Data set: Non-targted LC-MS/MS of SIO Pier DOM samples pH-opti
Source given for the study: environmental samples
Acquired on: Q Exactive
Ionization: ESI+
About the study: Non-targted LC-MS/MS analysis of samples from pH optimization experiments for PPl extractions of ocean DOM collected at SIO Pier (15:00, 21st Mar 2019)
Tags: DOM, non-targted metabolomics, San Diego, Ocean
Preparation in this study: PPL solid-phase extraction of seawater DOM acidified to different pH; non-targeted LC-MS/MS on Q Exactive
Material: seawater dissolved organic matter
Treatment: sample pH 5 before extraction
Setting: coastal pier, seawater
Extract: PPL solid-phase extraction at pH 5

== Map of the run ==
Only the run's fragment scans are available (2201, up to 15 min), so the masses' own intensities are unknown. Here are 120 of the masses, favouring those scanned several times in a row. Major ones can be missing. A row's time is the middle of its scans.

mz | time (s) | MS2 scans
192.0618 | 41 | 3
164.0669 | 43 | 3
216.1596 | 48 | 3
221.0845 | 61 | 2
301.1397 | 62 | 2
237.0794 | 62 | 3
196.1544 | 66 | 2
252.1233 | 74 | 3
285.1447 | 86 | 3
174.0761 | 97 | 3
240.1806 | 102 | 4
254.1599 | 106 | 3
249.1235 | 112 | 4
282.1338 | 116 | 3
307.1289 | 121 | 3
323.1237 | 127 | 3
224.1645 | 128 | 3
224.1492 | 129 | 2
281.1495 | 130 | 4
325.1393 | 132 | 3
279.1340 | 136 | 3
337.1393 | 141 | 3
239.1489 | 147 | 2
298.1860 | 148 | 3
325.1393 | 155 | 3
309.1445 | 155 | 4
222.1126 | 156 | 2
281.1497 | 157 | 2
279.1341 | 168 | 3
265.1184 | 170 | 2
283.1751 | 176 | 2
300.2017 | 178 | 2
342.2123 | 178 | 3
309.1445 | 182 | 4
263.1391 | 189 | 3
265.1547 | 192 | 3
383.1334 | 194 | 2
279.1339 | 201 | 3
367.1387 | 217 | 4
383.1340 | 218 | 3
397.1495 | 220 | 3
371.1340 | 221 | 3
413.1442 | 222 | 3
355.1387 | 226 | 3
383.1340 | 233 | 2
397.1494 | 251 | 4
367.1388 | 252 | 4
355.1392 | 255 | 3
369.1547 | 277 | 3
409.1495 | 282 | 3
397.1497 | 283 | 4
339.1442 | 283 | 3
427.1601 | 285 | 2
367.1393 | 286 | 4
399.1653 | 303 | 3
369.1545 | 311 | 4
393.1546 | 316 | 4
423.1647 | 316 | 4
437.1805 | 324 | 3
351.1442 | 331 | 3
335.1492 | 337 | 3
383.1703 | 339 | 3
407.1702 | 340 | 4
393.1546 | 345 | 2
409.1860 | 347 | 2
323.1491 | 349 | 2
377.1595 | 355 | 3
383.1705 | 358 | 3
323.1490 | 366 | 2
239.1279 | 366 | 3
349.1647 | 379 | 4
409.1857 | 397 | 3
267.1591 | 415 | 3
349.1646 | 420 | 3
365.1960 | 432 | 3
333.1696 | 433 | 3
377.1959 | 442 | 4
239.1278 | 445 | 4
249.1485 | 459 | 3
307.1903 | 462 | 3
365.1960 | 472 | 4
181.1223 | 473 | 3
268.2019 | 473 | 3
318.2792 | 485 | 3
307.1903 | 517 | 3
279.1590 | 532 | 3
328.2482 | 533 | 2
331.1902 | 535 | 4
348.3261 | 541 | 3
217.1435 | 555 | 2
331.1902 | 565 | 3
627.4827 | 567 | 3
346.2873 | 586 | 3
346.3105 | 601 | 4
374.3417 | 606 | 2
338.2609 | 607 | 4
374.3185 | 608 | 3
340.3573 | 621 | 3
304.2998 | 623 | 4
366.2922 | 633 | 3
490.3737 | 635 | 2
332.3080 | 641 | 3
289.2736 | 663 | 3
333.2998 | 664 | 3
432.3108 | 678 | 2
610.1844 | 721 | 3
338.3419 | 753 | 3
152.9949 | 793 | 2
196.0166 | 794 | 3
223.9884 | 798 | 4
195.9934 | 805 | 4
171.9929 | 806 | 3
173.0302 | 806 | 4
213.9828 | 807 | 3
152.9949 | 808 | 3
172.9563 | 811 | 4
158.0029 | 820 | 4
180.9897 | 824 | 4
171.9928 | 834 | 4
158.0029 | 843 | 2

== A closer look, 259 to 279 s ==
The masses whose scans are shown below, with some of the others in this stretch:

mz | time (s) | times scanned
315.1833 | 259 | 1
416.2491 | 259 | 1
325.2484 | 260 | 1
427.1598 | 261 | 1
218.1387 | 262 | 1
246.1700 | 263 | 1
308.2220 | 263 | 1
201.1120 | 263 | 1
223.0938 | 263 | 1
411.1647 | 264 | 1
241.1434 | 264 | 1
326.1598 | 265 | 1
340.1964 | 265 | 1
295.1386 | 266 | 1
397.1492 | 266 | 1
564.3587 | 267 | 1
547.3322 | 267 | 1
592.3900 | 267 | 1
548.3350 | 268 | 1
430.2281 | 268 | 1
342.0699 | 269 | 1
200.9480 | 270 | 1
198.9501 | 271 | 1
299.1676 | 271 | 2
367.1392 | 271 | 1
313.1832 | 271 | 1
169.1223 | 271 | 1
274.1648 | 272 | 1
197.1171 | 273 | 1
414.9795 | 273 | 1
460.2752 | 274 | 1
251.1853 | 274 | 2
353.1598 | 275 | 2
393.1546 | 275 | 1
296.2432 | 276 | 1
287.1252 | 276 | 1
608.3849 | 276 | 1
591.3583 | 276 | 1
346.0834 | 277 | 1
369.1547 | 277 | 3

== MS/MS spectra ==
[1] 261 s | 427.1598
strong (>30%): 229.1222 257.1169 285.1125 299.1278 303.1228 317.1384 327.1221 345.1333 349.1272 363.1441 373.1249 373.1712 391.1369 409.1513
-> C20H27O10+; most likely C20H26O10 as [M+H]+. No structure assigned.
Fragment ions:
- m/z 363.1441 C19H23O7+ (CH2O2 + H2O lost)
- m/z 349.1272 C18H21O7+ (C2H6O3 lost)
- m/z 345.1333 C19H21O6+
- m/z 327.1221 C19H19O5+
- m/z 317.1384 C18H21O5+ (C2H6O5 lost)
- m/z 303.1228 C17H19O5+ (C3H8O5 lost)
- m/z 299.1278 C18H19O4+
- m/z 285.1125 C17H17O4+
- m/z 257.1169 C16H17O3+ (C4H10O7 lost)
- m/z 229.1222 C15H17O2+ (C5H10O8 lost)

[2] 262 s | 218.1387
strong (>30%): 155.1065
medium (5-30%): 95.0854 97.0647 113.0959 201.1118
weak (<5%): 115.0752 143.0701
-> Composition C10H20NO4+; not identified further.
Fragment ions:
- m/z 201.1118 C10H17O4+ (NH3 lost)
- m/z 155.1065 C9H15O2+ (CH5NO2 lost)
- m/z 143.0701 C7H11O3+ (C3H9NO lost)
- m/z 115.0752 C6H11O2+ (C4H9NO2 lost)
- m/z 113.0959 C7H13O+ (C3H7NO3 lost)
- m/z 97.0647 C6H9O+ (C4H11NO3 lost)
- m/z 95.0854 C7H11+ (C3H9NO4 lost)

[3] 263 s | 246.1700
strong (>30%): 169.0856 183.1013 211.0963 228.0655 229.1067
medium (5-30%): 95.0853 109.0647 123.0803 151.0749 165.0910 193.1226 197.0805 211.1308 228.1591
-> Composition C12H24NO4+; not identified further.
Fragment ions:
- m/z 228.1591 C12H22NO3+ (H2O lost)
- m/z 193.1226 C12H17O2+ (2 H2O + NH3 lost)
- m/z 183.1013 C10H15O3+
- m/z 169.0856 C9H13O3+
- m/z 165.0910 C10H13O2+
- m/z 151.0749 C9H11O2+
- m/z 123.0803 C8H11O+
- m/z 109.0647 C7H9O+
- m/z 95.0853 C7H11+ (C5H13NO4 lost)

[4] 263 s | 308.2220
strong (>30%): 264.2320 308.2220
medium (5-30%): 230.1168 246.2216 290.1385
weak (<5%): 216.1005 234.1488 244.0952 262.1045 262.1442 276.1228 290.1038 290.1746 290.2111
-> Best ion formula, uncertain: C18H30NO3+.
Fragment ions:
- m/z 308.2220 C18H30NO3+ precursor
- m/z 264.2320 C17H30NO+ (CO2 lost)
- m/z 246.2216 C17H28N+ (CH2O3 lost)
- m/z 234.1488 C14H20NO2+ (C4H10O lost)

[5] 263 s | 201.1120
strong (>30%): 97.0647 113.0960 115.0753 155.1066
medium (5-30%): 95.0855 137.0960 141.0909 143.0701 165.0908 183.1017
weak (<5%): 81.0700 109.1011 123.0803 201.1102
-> Composition C10H17O4+; not identified further. May be an in-source fragment.
Fragment ions:
- m/z 201.1102 C10H17O4+ precursor
- m/z 183.1017 C10H15O3+ (H2O lost)
- m/z 165.0908 C10H13O2+ (2 H2O lost)
- m/z 155.1066 C9H15O2+ (CH2O2 lost)
- m/z 143.0701 C7H11O3+ (C3H6O lost)
- m/z 141.0909 C8H13O2+ (C2H4O2 lost)
- m/z 137.0960 C9H13O+ (CH2O2 + H2O lost)
- m/z 115.0753 C6H11O2+ (C4H6O2 lost)
- m/z 113.0960 C7H13O+ (C3H4O3 lost)
- m/z 109.1011 C8H13+ (C2H4O4 lost)
- m/z 97.0647 C6H9O+ (C4H8O3 lost)
- m/z 95.0855 C7H11+ (C3H6O4 lost)

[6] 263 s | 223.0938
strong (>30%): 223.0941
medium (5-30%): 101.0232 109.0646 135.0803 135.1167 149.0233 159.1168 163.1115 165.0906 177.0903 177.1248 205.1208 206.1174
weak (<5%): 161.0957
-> Best ion formula, uncertain: C10H16NaO4+.

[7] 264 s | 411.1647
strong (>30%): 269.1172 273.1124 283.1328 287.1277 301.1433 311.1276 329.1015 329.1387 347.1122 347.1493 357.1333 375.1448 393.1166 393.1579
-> Composition C20H27O9+; not identified further. Class: Prenol lipids.
Fragment ions:
- m/z 357.1333 C20H21O6+ (3 H2O lost)
- m/z 347.1493 C19H23O6+ (CH2O2 + H2O lost)
- m/z 347.1122 C18H19O7+
- m/z 329.1387 C19H21O5+
- m/z 329.1015 C18H17O6+
- m/z 311.1276 C19H19O4+
- m/z 301.1433 C18H21O4+ (C2H6O5 lost)
- m/z 287.1277 C17H19O4+ (C3H8O5 lost)
- m/z 283.1328 C18H19O3+
- m/z 273.1124 C16H17O4+ (C4H10O5 lost)
- m/z 269.1172 C17H17O3+

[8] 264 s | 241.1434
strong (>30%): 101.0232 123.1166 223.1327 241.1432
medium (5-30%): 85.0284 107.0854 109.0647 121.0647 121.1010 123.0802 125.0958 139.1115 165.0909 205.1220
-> C13H21O4+; most likely C13H20O4 as [M+H]+. No structure assigned.
Fragment ions:
- m/z 241.1432 C13H21O4+ precursor
- m/z 223.1327 C13H19O3+ (H2O lost)
- m/z 205.1220 C13H17O2+ (2 H2O lost)
- m/z 165.0909 C10H13O2+ (C3H8O2 lost)
- m/z 139.1115 C9H15O+ (C4H6O3 lost)
- m/z 125.0958 C8H13O+ (C5H8O3 lost)
- m/z 123.1166 C9H15+ (C4H6O4 lost)
- m/z 123.0802 C8H11O+ (C5H10O3 lost)
- m/z 121.1010 C9H13+ (C4H8O4 lost)
- m/z 121.0647 C8H9O+ (C5H12O3 lost)
- m/z 109.0647 C7H9O+ (C6H12O3 lost)
- m/z 107.0854 C8H11+ (C5H10O4 lost)
- m/z 101.0232 C4H5O3+ (C9H16O lost)
- m/z 85.0284 C4H5O2+ (C9H16O2 lost)

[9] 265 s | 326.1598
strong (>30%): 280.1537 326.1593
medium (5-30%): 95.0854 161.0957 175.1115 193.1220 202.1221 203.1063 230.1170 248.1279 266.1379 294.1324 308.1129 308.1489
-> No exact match. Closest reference: 3-Pyrrolidineacetic acid, 2-carboxy-4-[(1Z,3E,5R)-5-carboxy-1-methyl-1,3-hexadien-1-yl]-, (2S,3S,4S)-, CC(=CC=CC(C)C(=O)O)C1CNC(C(=O)O)C1CC(=O)O ([M+H]+ 312.1442), shifted by +14.0157 (+CH2). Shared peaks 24, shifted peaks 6. Likely C16H23NO6, observed as [M+H]+. The formula is firmer than the structure.
Fragment ions:
- m/z 326.1593 C16H24NO6+ precursor
- m/z 308.1489 C16H22NO5+ (H2O lost)
- m/z 280.1537 C15H22NO4+ (CH2O2 lost)
- m/z 266.1379 C14H20NO4+ (C2H4O2 lost)
- m/z 248.1279 C14H18NO3+ (C2H6O3 lost)
- m/z 230.1170 C14H16NO2+
- m/z 203.1063 C13H15O2+ (C3H9NO4 lost)
- m/z 202.1221 C13H16NO+ (C3H8O5 lost)
- m/z 193.1220 C12H17O2+ (C4H7NO4 lost)
- m/z 175.1115 C12H15O+ (C4H9NO5 lost)
- m/z 161.0957 C11H13O+ (C5H11NO5 lost)
- m/z 95.0854 C7H11+

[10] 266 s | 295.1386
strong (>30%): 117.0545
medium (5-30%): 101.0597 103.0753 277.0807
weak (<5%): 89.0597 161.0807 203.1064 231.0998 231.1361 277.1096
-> C12H23O8+; most likely C12H22O8 as [M+H]+. No structure assigned.
Fragment ions:
- m/z 117.0545 C5H9O3+ (C7H14O5 lost)
- m/z 103.0753 C5H11O2+ (C7H12O6 lost)
- m/z 101.0597 C5H9O2+ (C7H14O6 lost)
Possible structures for C12H22O8 [M+H]+ (probability):
- 13% COC(=O)COCCOCCOCCOCC(=O)OC
- 8% COCC(=O)OCCOCCOCCOC(=O)COC
- 79% something else

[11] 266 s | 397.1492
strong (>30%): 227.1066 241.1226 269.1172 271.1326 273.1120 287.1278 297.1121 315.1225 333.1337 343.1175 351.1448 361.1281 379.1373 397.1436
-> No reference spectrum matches. Tentative formulas, best first: C19H25O9+, score 0.95. The first would be C19H24O9 as [M+H]+. If C19H25O9+: assigned product ions: 361.1281 C19H21O7+, 343.1175 C19H19O6+, 333.1337 C18H21O6+, 315.1225 C18H19O5+, 297.1121 C18H17O4+, 287.1278 C17H19O4+, 273.1120 C16H17O4+, 271.1326 C17H19O3+, 269.1172 C17H17O3+, 241.1226 C16H17O2+, 227.1066 C15H15O2+. Mass differences fit H2O to 379.1373, 2 H2O to 361.1281, 3 H2O to 343.1175, CH2O2 + H2O to 333.1337.

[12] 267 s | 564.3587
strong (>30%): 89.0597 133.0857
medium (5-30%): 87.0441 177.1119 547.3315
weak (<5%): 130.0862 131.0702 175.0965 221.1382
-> Neutral formula C24H50O13 ([M+NH4]+); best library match dodecaethylene glycol, SMILES OCCOCCOCCOCCOCCOCCOCCOCCOCCOCCOCCOCCO.
Fragment ions:
- m/z 547.3315 C24H51O13+ (NH3 lost)
- m/z 221.1382 C10H21O5+
- m/z 177.1119 C8H17O4+
- m/z 175.0965 C8H15O4+
- m/z 133.0857 C6H13O3+
- m/z 131.0702 C6H11O3+
- m/z 89.0597 C4H9O2+
- m/z 87.0441 C4H7O2+

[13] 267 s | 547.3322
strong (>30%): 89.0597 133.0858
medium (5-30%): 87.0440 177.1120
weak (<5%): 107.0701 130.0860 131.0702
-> Elutes with scan 12, and the two masses fit one molecule, C24H50O13, as [M+NH4]+ there and [M+H]+ here. [M+H]+ of C24H50O13, probably dodecaethylene glycol, OCCOCCOCCOCCOCCOCCOCCOCCOCCOCCOCCOCCO. Class: Organooxygen compounds.
Fragment ions:
- m/z 177.1120 C8H17O4+
- m/z 133.0858 C6H13O3+
- m/z 89.0597 C4H9O2+
- m/z 87.0440 C4H7O2+
Possible structures for C24H50O13 [M+H]+ (probability):
- 84% dodecaethylene glycol, OCCOCCOCCOCCOCCOCCOCCOCCOCCOCCOCCOCCO
- 16% something else

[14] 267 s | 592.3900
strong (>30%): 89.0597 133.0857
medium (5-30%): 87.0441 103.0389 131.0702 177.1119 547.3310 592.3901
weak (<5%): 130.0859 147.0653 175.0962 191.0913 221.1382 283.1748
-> C26H58NO13+; most likely C26H54O13 as [M+NH4]+. No structure assigned. Class: Organooxygen compounds.
Fragment ions:
- m/z 592.3901 C26H58NO13+ precursor
- m/z 547.3310 C24H51O13+ (C2H7N lost)
- m/z 221.1382 C10H21O5+
- m/z 177.1119 C8H17O4+
- m/z 133.0857 C6H13O3+
- m/z 131.0702 C6H11O3+
- m/z 103.0389 C4H7O3+
- m/z 89.0597 C4H9O2+
- m/z 87.0441 C4H7O2+
Possible structures for C26H54O13 [M+NH4]+ (probability):
- 43% CCOCCOCCOCCOCCOCCOCCOCCOCCOCCOCCOCCOCCO
- 5% OCCOCCOCCOCCOCCOCCCCOCCOCCOCCOCCOCCOCCO
- 52% something else

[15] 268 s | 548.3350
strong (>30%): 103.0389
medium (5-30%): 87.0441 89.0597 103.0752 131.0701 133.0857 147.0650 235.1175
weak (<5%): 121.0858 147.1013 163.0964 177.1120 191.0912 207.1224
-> [M+H]+ of C24H50O13, probably dodecaethylene glycol, OCCOCCOCCOCCOCCOCCOCCOCCOCCOCCOCCOCCO. Class: Organooxygen compounds. The selected precursor is its M+1 isotope peak.

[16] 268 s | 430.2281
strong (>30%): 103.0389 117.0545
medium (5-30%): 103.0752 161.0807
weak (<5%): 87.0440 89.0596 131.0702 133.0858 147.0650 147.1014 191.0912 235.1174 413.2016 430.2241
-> [M+NH4]+ of C17H32O11, probably COC(=O)COCCOCCOCCOCCOCCOCCOCC(=O)O. Class: Carboxylic acids and derivatives.
Fragment ions:
- m/z 430.2241 C17H36NO11+ precursor
- m/z 161.0807 C7H13O4+
- m/z 147.0650 C6H11O4+
- m/z 117.0545 C5H9O3+
- m/z 103.0752 C5H11O2+
- m/z 103.0389 C4H7O3+
- m/z 87.0440 C4H7O2+
Possible structures for C17H32O11 [M+NH4]+ (probability):
- 74% COC(=O)COCCOCCOCCOCCOCCOCCOCC(=O)O
- 26% something else

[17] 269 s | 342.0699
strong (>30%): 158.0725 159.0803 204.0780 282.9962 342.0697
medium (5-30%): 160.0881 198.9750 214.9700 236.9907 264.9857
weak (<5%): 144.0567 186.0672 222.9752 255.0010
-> Best ion formula, uncertain: C15H21BrNO3+.
Fragment ions:
- m/z 342.0697 C15H21BrNO3+ precursor
- m/z 282.9962 C12H12BrO3+ (C3H9N lost)
- m/z 264.9857 C12H10BrO2+
- m/z 236.9907 C11H10BrO+ (C4H11NO2 lost)
- m/z 214.9700 C8H8BrO2+ (C7H13NO lost)
- m/z 204.0780 C12H12O3+•
- m/z 198.9750 C8H8BrO+ (C7H13NO2 lost)
- m/z 160.0881 C11H12O+•
- m/z 159.0803 C11H11O+ (C4H10BrNO2 lost)
- m/z 158.0725 C11H10O+•

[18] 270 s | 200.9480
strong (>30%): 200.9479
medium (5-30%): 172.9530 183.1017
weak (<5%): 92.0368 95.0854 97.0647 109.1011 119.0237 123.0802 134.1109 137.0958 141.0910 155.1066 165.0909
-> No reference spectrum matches. Formula: undetermined. Mass differences fit CO to 172.9530.

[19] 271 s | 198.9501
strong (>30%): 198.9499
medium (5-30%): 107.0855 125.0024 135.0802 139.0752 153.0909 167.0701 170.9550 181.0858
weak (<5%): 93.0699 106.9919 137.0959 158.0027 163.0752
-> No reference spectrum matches. Formula: undetermined. Mass differences fit CO to 170.9550.

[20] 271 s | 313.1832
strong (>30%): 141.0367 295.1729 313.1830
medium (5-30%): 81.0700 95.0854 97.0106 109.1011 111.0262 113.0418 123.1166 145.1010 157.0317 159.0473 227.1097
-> Best ion formula, uncertain: C17H29O3S+.
Fragment ions:
- m/z 313.1830 C17H29O3S+ precursor
- m/z 295.1729 C17H27O2S+ (H2O lost)
- m/z 227.1097 C12H19O2S+ (C5H10O lost)
- m/z 159.0473 C7H11O2S+ (C10H18O lost)
- m/z 157.0317 C7H9O2S+ (C10H20O lost)
- m/z 145.1010 C11H13+
- m/z 141.0367 C7H9OS+ (C10H20O2 lost)
- m/z 123.1166 C9H15+ (C8H14O3S lost)
- m/z 113.0418 C6H9S+
- m/z 111.0262 C6H7S+
- m/z 109.1011 C8H13+
- m/z 97.0106 C5H5S+
- m/z 95.0854 C7H11+
- m/z 81.0700 C6H9+

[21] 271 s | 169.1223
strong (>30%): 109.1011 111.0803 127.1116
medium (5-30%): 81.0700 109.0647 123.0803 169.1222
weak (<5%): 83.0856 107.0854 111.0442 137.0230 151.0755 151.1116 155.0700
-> Composition C10H17O2+; not identified further.
Fragment ions:
- m/z 169.1222 C10H17O2+ precursor
- m/z 151.1116 C10H15O+ (H2O lost)
- m/z 127.1116 C8H15O+ (C2H2O lost)
- m/z 123.0803 C8H11O+ (C2H6O lost)
- m/z 111.0803 C7H11O+ (C3H6O lost)
- m/z 109.1011 C8H13+ (C2H4O2 lost)
- m/z 109.0647 C7H9O+ (C3H8O lost)
- m/z 81.0700 C6H9+ (C4H8O2 lost)

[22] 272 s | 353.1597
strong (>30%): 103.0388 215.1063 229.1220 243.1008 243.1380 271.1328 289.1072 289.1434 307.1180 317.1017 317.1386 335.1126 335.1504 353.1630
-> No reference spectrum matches. Formula: undetermined. Mass differences fit 2 H2O to 317.1386, C2H6O to 307.1180, CH2O2 + H2O to 289.1434. Fragments with one fitting formula: 103.0388 C4H7O3+.

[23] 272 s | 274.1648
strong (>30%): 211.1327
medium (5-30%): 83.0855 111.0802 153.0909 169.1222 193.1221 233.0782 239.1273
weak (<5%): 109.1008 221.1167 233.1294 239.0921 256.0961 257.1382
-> C13H24NO5+; most likely C13H20O5 as [M+NH4]+. No structure assigned.
Fragment ions:
- m/z 239.1273 C13H19O4+ (H2O + NH3 lost)
- m/z 211.1327 C12H19O3+ (CH5NO2 lost)
- m/z 193.1221 C12H17O2+
- m/z 169.1222 C10H17O2+ (C3H7NO3 lost)
- m/z 153.0909 C9H13O2+ (C4H11NO3 lost)
- m/z 111.0802 C7H11O+ (C6H13NO4 lost)
- m/z 83.0855 C6H11+ (C7H13NO5 lost)

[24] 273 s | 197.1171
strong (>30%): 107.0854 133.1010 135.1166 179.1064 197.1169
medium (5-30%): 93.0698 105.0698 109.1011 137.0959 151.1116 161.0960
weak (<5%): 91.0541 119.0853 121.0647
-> Loliolide, C11H16O3, [M+H]+, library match (level 2). SMILES CC1(C)CC(O)CC2(C)OC(=O)C=C12.
Fragment ions:
- m/z 197.1169 C11H17O3+ precursor
- m/z 179.1064 C11H15O2+ (H2O lost)
- m/z 161.0960 C11H13O+ (2 H2O lost)
- m/z 151.1116 C10H15O+ (CH2O2 lost)
- m/z 137.0959 C9H13O+ (C2H4O2 lost)
- m/z 135.1166 C10H15+ (CH2O3 lost)
- m/z 133.1010 C10H13+ (CH2O2 + H2O lost)
- m/z 121.0647 C8H9O+ (C3H8O2 lost)
- m/z 119.0853 C9H11+ (C2H6O3 lost)
- m/z 109.1011 C8H13+ (C3H4O3 lost)
- m/z 107.0854 C8H11+ (C3H6O3 lost)
- m/z 105.0698 C8H9+ (C3H8O3 lost)
- m/z 93.0698 C7H9+ (C4H8O3 lost)
- m/z 91.0541 C7H7+ (C4H10O3 lost)

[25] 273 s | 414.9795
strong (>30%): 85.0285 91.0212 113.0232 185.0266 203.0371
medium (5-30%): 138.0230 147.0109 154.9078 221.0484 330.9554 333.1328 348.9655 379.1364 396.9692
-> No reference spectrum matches. Formula: undetermined. Mass differences fit H2O to 396.9692. Fragments with one fitting formula: 113.0232 C5H5O3+, 85.0285 C4H5O2+.

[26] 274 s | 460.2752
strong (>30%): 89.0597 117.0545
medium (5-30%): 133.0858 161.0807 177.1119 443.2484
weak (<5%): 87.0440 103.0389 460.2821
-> [M+NH4]+ of C19H38O11, probably COC(=O)COCCOCCOCCOCCOCCOCCOCCOCCO. Class: Carboxylic acids and derivatives.
Fragment ions:
- m/z 443.2484 C19H39O11+ (NH3 lost)
- m/z 177.1119 C8H17O4+
- m/z 161.0807 C7H13O4+
- m/z 133.0858 C6H13O3+
- m/z 117.0545 C5H9O3+
- m/z 89.0597 C4H9O2+
Possible structures for C19H38O11 [M+NH4]+ (probability):
- 74% COC(=O)COCCOCCOCCOCCOCCOCCOCCOCCO
- 5% O=C(O)CCOCCOCCOCCOCCOCCOCCOCCOCCO
- 21% something else

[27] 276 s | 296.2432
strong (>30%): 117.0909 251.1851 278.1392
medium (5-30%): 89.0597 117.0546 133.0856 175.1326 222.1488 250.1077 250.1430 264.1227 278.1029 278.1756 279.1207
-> Tentatively CCOCC(C)OCC(C)OCC(C)OCC(C)O (C14H30O5, [M+NH4]+). A better scan would help confirm this.
Fragment ions:
- m/z 251.1851 C12H27O5+ (C2H7N lost)
- m/z 133.0856 C6H13O3+
- m/z 117.0909 C6H13O2+
- m/z 117.0546 C5H9O3+
- m/z 89.0597 C4H9O2+
Possible structures for C14H30O5 [M+NH4]+ (probability):
- 57% CCOCC(C)OCC(C)OCC(C)OCC(C)O
- 5% 2-[2-[2-(2-ethoxypropoxy)propoxy]propoxy]propan-1-ol, CCOC(C)COC(C)COC(C)COC(C)CO
- 38% something else

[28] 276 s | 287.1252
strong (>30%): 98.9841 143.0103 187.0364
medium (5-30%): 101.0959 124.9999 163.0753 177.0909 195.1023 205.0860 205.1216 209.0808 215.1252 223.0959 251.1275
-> Best ion formula, uncertain: C15H20NaO4+.
Fragment ions:
- m/z 251.1275 C14H19O4+ (CHNa lost)
- m/z 223.0959 C12H15O4+ (C3H5Na lost)
- m/z 209.0808 C11H13O4+ (C4H7Na lost)
- m/z 205.1216 C13H17O2+ (C2H3NaO2 lost)
- m/z 205.0860 C12H13O3+ (C3H7NaO lost)
- m/z 195.1023 C11H15O3+ (C4H5NaO lost)
- m/z 187.0364 C9H8NaO3+ (C6H12O lost)
- m/z 177.0909 C11H13O2+ (C4H7NaO2 lost)
- m/z 163.0753 C10H11O2+ (C5H9NaO2 lost)
- m/z 143.0103 C7H4NaO2+ (C8H16O2 lost)
- m/z 101.0959 C6H13O+ (C9H7NaO3 lost)

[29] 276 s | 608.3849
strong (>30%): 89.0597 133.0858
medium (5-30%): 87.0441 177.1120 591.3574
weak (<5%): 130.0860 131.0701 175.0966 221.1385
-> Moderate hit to HO-PEG13-OH, OCCOCCOCCOCCOCCOCCOCCOCCOCCOCCOCCOCCOCCO; C26H54O14 as [M+NH4]+. The formula is firmer than the structure.
Fragment ions:
- m/z 221.1385 C10H21O5+
- m/z 177.1120 C8H17O4+
- m/z 133.0858 C6H13O3+
- m/z 89.0597 C4H9O2+
- m/z 87.0441 C4H7O2+

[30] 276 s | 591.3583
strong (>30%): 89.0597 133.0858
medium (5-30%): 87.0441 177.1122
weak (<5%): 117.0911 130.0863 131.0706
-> Appears at about the same time as scan 29, and the two masses fit one molecule, C26H54O14, as [M+NH4]+ there and [M+H]+ here. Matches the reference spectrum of HO-PEG13-OH. Formula C26H54O14, ion [M+H]+, structure OCCOCCOCCOCCOCCOCCOCCOCCOCCOCCOCCOCCOCCO.
Fragment ions:
- m/z 177.1122 C8H17O4+
- m/z 133.0858 C6H13O3+
- m/z 131.0706 C6H11O3+
- m/z 117.0911 C6H13O2+
- m/z 89.0597 C4H9O2+
- m/z 87.0441 C4H7O2+

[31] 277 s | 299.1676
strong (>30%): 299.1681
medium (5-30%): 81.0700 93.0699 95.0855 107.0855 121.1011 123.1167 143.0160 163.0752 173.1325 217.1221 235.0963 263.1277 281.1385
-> Best ion formula, uncertain: C16H27O3S+. A better scan would help confirm this.
Fragment ions:
- m/z 299.1681 C16H27O3S+ precursor
- m/z 217.1221 C14H17O2+
- m/z 173.1325 C13H17+
- m/z 163.0752 C10H11O2+
- m/z 143.0160 C6H7O2S+ (C10H20O lost)
- m/z 123.1167 C9H15+ (C7H12O3S lost)
- m/z 121.1011 C9H13+ (C7H14O3S lost)
- m/z 107.0855 C8H11+ (C8H16O3S lost)
- m/z 95.0855 C7H11+
- m/z 93.0699 C7H9+
- m/z 81.0700 C6H9+

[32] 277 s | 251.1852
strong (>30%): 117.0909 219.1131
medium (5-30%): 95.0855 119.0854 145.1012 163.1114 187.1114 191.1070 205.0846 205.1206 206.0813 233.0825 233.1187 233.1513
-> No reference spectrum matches. Formula: undetermined. Fragments with one fitting formula: 117.0909 C6H13O2+.

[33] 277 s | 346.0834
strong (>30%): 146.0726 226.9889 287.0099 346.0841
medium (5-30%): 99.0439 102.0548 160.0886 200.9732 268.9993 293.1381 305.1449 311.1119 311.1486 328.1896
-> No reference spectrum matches. Formula: undetermined. Mass differences fit C3H9N to 287.0099. Fragments with one fitting formula: 102.0548 C4H8NO2+, 99.0439 C5H7O2+.

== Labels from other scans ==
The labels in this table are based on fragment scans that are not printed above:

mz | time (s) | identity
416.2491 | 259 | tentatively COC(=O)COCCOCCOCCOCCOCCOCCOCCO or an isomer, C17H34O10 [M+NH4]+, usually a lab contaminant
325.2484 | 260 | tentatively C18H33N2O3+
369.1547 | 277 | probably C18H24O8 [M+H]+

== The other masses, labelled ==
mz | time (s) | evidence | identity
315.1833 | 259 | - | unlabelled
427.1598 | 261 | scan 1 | probably C20H26O10 [M+H]+
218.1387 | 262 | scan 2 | C10H20NO4+
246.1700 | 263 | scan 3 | C12H24NO4+
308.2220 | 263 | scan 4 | tentatively C18H30NO3+
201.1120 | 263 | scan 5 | C10H17O4+
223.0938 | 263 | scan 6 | tentatively C10H16NaO4+
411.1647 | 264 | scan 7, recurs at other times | C20H27O9+ (perhaps background, or a peak's tail)
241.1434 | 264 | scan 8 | probably C13H20O4 [M+H]+
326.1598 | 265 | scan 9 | probably C16H23NO6 [M+H]+
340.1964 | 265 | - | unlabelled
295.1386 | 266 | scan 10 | probably C12H22O8 [M+H]+
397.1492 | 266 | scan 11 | unlabelled
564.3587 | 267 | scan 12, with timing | probably [M+NH4]+ of the molecule that gives 547.3322 (likely dodecaethylene glycol), usually a lab contaminant
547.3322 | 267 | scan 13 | likely dodecaethylene glycol, C24H50O13 [M+H]+, usually a lab contaminant
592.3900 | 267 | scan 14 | probably C26H54O13 [M+NH4]+, in a PEG-type series, so probably a contaminant
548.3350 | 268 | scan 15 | perhaps an isotope peak of C24H51O13+
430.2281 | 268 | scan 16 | likely COC(=O)COCCOCCOCCOCCOCCOCCOCC(=O)O, C17H32O11 [M+NH4]+, usually a lab contaminant
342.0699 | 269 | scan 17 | tentatively C15H21BrNO3+
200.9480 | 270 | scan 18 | unlabelled
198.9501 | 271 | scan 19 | unlabelled
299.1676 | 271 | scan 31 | tentatively C16H27O3S+
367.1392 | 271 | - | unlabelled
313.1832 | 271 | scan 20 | tentatively C17H29O3S+
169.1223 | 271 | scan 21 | C10H17O2+
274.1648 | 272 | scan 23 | probably C13H20O5 [M+NH4]+
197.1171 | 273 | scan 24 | putatively Loliolide, C11H16O3 [M+H]+
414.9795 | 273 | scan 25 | unlabelled
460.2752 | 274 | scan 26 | likely COC(=O)COCCOCCOCCOCCOCCOCCOCCOCCO, C19H38O11 [M+NH4]+, usually a lab contaminant
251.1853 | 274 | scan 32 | unlabelled
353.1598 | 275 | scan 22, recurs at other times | unlabelled (perhaps background, or a peak's tail)
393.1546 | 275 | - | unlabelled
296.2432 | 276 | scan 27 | tentatively CCOCC(C)OCC(C)OCC(C)OCC(C)O, C14H30O5 [M+NH4]+, usually a lab contaminant
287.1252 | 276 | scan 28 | tentatively C15H20NaO4+
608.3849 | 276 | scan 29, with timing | probably [M+NH4]+ of the molecule that gives 591.3583 (putatively HO-PEG13-OH), usually a lab contaminant
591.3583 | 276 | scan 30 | putatively HO-PEG13-OH, C26H54O14 [M+H]+, usually a lab contaminant
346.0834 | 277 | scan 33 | unlabelled

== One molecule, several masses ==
- At 267 s, 2 masses probably come from one molecule, likely dodecaethylene glycol (C24H50O13), usually a lab contaminant: 547.3322 [M+H]+ and 564.3587 [M+NH4]+.
- At 276 s, 2 masses probably come from one molecule, putatively HO-PEG13-OH (C26H54O14), usually a lab contaminant: 591.3583 [M+H]+ and 608.3849 [M+NH4]+.